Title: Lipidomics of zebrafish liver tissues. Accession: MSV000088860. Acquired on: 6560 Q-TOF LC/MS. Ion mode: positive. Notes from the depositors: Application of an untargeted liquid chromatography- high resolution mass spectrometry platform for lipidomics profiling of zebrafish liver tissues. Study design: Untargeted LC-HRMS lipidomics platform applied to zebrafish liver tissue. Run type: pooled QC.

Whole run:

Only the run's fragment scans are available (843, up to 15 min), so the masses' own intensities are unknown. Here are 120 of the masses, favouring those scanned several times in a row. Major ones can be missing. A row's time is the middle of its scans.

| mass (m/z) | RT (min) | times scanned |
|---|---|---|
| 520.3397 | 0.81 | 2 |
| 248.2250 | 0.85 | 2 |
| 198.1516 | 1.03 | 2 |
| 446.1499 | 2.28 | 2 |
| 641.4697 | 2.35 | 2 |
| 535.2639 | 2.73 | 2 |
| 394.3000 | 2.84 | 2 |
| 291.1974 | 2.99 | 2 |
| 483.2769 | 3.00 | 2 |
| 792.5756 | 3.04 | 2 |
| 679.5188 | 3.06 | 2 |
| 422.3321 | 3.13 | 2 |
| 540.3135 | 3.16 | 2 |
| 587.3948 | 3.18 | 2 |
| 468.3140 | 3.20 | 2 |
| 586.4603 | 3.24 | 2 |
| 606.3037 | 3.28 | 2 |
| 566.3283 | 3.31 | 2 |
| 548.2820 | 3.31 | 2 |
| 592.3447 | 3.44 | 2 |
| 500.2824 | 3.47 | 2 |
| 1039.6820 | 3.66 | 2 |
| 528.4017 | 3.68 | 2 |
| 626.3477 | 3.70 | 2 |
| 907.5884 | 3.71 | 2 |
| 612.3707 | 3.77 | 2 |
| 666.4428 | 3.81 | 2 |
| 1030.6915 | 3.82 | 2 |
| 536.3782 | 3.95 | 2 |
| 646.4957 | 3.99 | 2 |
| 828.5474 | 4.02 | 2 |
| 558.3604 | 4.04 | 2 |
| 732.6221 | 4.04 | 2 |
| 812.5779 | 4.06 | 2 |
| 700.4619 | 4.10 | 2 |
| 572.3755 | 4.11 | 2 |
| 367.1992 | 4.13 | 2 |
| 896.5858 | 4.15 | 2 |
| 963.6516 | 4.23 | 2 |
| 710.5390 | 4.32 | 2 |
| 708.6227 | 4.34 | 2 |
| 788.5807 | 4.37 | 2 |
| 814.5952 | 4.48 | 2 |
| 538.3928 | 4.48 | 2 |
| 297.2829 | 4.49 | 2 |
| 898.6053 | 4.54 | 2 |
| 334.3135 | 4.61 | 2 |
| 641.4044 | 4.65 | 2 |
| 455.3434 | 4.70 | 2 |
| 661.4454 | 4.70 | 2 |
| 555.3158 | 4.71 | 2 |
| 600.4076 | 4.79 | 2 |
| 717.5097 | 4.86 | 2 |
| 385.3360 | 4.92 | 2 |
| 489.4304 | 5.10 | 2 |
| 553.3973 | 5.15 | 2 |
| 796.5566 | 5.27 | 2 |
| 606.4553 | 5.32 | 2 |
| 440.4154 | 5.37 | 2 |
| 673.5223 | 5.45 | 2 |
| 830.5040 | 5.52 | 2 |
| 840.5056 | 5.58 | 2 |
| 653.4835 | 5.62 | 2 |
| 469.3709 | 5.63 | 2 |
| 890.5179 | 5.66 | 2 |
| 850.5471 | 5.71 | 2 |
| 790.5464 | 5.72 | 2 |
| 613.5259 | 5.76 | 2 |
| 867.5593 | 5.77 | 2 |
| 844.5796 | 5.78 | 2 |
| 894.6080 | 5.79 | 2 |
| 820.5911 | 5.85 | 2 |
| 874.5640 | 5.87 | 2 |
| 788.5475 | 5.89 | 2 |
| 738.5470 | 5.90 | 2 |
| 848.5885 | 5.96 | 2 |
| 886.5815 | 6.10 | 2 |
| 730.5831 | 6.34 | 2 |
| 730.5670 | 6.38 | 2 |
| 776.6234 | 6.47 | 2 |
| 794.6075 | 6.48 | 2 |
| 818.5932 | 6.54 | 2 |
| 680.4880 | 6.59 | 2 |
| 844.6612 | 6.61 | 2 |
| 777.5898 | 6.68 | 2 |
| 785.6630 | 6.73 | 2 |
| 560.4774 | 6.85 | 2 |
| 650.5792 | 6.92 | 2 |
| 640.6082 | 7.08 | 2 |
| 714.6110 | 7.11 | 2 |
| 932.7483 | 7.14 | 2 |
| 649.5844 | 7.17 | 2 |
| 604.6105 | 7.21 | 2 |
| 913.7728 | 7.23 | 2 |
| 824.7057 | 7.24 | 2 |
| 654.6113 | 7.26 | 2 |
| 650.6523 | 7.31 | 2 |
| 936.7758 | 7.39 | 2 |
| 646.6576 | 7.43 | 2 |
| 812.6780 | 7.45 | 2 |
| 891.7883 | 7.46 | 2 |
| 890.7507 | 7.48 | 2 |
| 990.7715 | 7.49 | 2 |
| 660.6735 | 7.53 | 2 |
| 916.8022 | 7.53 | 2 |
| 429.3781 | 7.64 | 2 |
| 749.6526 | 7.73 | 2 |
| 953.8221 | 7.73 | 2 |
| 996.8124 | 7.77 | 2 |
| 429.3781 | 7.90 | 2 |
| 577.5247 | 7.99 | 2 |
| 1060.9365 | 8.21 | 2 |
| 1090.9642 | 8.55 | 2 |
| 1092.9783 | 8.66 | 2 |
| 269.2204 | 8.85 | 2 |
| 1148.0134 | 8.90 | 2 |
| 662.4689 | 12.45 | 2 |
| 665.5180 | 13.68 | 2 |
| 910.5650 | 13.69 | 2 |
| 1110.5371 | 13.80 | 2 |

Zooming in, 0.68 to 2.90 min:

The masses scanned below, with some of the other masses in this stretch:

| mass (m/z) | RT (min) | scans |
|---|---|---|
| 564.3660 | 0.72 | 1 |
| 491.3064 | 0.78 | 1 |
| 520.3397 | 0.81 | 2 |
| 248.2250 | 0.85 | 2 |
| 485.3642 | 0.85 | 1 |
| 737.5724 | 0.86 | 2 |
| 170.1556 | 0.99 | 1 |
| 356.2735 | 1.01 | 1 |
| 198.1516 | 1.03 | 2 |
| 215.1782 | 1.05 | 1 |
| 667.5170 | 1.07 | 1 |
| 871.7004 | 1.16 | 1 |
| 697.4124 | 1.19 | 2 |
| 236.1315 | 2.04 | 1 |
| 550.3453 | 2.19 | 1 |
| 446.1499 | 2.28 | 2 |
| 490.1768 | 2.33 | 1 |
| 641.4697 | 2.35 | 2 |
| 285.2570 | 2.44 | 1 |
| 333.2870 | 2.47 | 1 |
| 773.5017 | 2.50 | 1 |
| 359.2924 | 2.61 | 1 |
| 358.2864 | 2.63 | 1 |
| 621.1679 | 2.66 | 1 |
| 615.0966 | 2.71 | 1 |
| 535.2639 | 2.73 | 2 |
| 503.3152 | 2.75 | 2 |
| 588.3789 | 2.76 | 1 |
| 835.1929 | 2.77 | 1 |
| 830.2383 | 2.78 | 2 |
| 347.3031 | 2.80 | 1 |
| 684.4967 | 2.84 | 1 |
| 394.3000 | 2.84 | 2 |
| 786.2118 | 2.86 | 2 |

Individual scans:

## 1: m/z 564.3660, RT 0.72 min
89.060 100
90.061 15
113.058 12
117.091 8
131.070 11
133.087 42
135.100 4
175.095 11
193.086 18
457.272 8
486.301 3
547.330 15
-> dodecaethylene glycol, OCCOCCOCCOCCOCCOCCOCCOCCOCCOCCOCCOCCO; C24H50O13, [M+NH4]+. No standard was run. Likely class: Organooxygen compounds.
Structure candidates for C24H50O13 [M+NH4]+, most likely first: 92% dodecaethylene glycol, OCCOCCOCCOCCOCCOCCOCCOCCOCCOCCOCCOCCO; 8% something else
Peaks: 89.060 C4H9O2+ (piece *CCOCCO); 117.091 C6H13O2+; 131.070 C6H11O3+; 193.086 C11H13O3+; 547.330 C24H51O13+ (loss of NH3)

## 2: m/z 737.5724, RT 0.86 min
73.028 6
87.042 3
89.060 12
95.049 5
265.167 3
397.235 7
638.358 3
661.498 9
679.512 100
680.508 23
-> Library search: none. No confident formula. Low-mass fragments fit 89.060 C4H9O2+, 73.028 C3H5O2+.

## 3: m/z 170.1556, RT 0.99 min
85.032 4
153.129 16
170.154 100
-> The ion is C10H20NO+. May be an in-source fragment.

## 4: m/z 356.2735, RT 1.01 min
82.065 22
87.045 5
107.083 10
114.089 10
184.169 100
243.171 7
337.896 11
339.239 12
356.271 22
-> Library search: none. Tentative formulas, best first: C22H34N3O+ 0.12. Low-mass fragments fit 82.065 C5H8N+.

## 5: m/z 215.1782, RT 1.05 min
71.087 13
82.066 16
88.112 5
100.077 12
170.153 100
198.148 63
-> Ion C11H23N2O2+, likely [M+H]+ of C11H22N2O2; structure open. Likely class: Fatty Acyls.
Structure candidates for C11H22N2O2 [M+H]+, most likely first: 38% N'-pentylhexanediamide, CCCCCNC(=O)CCCCC(N)=O; 7% CCC(C)CNC(=O)CCCCC(N)=O (in silico); 4% N'-(3-methylbutyl)hexanediamide, CC(C)CCNC(=O)CCCCC(N)=O; 51% something else
Peaks: 82.066 C5H8N+; 88.112 C5H14N+; 170.153 C10H20NO+ (loss of CH3NO); 198.148 C11H20NO2+ (loss of NH3)

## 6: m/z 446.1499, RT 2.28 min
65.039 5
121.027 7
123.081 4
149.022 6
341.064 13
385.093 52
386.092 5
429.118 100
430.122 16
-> Ion C22H24NO9+, likely [M+NH4]+ of C22H20O9; structure open. Likely class: Carboxylic acids and derivatives.
Structure candidates for C22H20O9 [M+NH4]+, most likely first: 44% O=C1OCCOCCOC(=O)c2ccc(cc2)C(=O)OCCOC(=O)c2ccc1cc2; 25% O=C1OCCOCCOC(=O)c2cccc(c2)C(=O)OCCOC(=O)c2cccc1c2; 31% something else
Peaks: 65.039 C5H5+; 341.064 C18H13O7+; 385.093 C20H17O8+ (loss of C2H7NO); 429.118 C22H21O9+ (loss of NH3)

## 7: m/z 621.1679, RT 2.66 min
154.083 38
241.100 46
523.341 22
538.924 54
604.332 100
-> Tentative composition C32H29O13+. This ion alone may not settle the call.

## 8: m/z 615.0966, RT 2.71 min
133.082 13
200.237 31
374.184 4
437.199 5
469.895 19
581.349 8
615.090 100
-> Tentative composition C30H24KO12+. This ion alone may not settle the call.

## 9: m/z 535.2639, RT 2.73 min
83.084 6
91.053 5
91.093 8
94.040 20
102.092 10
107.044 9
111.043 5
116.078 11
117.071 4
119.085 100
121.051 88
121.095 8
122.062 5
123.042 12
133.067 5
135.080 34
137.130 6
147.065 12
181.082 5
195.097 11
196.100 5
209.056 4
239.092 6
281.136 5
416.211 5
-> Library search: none. No confident formula. Low-mass fragments fit 119.085 C9H11+, 102.092 C5H12NO+.

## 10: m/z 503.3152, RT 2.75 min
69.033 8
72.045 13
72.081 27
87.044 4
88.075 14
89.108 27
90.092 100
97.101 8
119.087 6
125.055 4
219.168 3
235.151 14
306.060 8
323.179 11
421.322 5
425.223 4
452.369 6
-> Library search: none. No confident formula. Low-mass fragments fit 97.101 C7H13+, 90.092 C4H12NO+, 88.075 C4H10NO+, 72.081 C4H10N+, 72.045 C3H6NO+.

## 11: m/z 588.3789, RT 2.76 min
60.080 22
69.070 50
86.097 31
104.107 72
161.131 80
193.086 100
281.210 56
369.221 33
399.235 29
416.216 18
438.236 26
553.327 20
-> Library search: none. No confident formula. Low-mass fragments fit 104.107 C5H14NO+, 86.097 C5H12N+, 69.070 C5H9+, 60.080 C3H10N+.

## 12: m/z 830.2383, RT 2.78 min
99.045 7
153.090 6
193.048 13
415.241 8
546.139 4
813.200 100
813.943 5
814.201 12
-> [M+NH4]+ of C42H36O17; best candidate, uncertain: O=C1OCCOCCOC(=O)c2ccc(cc2)C(=O)OCCOC(=O)c2ccc(cc2)C(=O)OCCOC(=O)c2ccc(cc2)C(=O)OCCOC(=O)c2ccc1cc2.
Structure candidates for C42H36O17 [M+NH4]+, most likely first: 52% O=C1OCCOCCOC(=O)c2ccc(cc2)C(=O)OCCOC(=O)c2ccc(cc2)C(=O)OCCOC(=O)c2ccc(cc2)C(=O)OCCOC(=O)c2ccc1cc2; 48% something else
Peaks: 99.045 C5H7O2+; 153.090 C9H13O2+; 415.241 C32H31+; 813.200 C42H37O17+ (loss of NH3)

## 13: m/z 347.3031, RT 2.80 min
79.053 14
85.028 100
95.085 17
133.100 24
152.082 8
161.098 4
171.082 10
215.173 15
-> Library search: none. No confident formula. Low-mass fragments fit 95.085 C7H11+, 85.028 C4H5O2+.

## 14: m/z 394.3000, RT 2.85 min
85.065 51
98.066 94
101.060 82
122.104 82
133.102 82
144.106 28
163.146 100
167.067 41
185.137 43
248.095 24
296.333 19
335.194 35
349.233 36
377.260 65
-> Tentative composition C23H40NO4+. A better scan would help confirm this.

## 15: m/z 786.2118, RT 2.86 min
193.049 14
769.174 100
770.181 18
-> [M+NH4]+ of C40H32O16, probably O=C1OCCOC(=O)c2ccc(cc2)C(=O)OCCOC(=O)c2ccc(cc2)C(=O)OCCOC(=O)c2ccc(cc2)C(=O)OCCOC(=O)c2ccc1cc2.
Structure candidates for C40H32O16 [M+NH4]+, most likely first: 71% O=C1OCCOC(=O)c2ccc(cc2)C(=O)OCCOC(=O)c2ccc(cc2)C(=O)OCCOC(=O)c2ccc(cc2)C(=O)OCCOC(=O)c2ccc1cc2; 29% something else
Peaks: 193.049 C10H9O4+; 769.174 C40H33O16+ (loss of NH3)

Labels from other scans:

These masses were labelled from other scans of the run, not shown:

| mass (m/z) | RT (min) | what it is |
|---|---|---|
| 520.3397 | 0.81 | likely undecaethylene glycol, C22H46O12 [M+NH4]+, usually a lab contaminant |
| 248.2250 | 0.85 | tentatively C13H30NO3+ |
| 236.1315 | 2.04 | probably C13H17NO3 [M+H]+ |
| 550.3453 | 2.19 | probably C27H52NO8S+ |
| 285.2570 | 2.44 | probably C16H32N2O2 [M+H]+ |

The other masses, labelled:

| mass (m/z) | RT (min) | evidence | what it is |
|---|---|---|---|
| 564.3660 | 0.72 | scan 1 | dodecaethylene glycol, C24H50O13 [M+NH4]+, usually a lab contaminant |
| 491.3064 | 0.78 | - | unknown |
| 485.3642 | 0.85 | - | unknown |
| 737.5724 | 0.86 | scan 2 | unknown |
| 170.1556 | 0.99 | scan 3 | probably C10H20NO+ |
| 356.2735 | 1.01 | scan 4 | unknown |
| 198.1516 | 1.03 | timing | probably [M+H-NH3]+ of the molecule that gives 215.1782 (C11H22N2O2) |
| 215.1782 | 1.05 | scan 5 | probably C11H22N2O2 [M+H]+ |
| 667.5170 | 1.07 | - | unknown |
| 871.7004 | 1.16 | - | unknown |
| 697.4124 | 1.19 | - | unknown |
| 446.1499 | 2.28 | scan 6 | probably C22H20O9 [M+NH4]+ |
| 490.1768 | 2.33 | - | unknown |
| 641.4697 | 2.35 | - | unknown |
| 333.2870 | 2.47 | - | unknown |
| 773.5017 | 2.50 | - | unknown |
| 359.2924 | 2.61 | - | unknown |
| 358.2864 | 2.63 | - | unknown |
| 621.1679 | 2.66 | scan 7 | tentatively C32H29O13+ |
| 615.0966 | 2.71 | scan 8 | tentatively C30H24KO12+ |
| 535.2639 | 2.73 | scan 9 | unknown |
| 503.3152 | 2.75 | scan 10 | unknown |
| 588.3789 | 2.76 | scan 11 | unknown |
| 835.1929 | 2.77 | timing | probably [M+Na]+ of the molecule that gives 830.2383 (C42H36O17), usually a lab contaminant |
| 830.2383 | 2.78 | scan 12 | tentatively O=C1OCCOCCOC(=O)c2ccc(cc2)C(=O)OCCOC(=O)c2ccc(cc2)C(=O)OCCOC(=O)c2ccc(cc2)C(=O)OCCOC(=O)c2ccc1cc2, C42H36O17 [M+NH4]+, usually a lab contaminant |
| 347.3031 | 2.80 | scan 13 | unknown |
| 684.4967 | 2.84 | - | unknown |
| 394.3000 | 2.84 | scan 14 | tentatively C23H40NO4+ |
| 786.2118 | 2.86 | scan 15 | likely O=C1OCCOC(=O)c2ccc(cc2)C(=O)OCCOC(=O)c2ccc(cc2)C(=O)OCCOC(=O)c2ccc(cc2)C(=O)OCCOC(=O)c2ccc1cc2, C40H32O16 [M+NH4]+, usually a lab contaminant |

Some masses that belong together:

- At 1.05 min, 2 masses probably come from one molecule, C11H22N2O2: 215.1782 [M+H]+ and 198.1516 [M+H-NH3]+.
- At 2.78 min, 2 masses probably come from one molecule, tentatively O=C1OCCOCCOC(=O)c2ccc(cc2)C(=O)OCCOC(=O)c2ccc(cc2)C(=O)OCCOC(=O)c2ccc(cc2)C(=O)OCCOC(=O)c2ccc1cc2 (C42H36O17), usually a lab contaminant: 830.2383 [M+NH4]+ and 835.1929 [M+Na]+.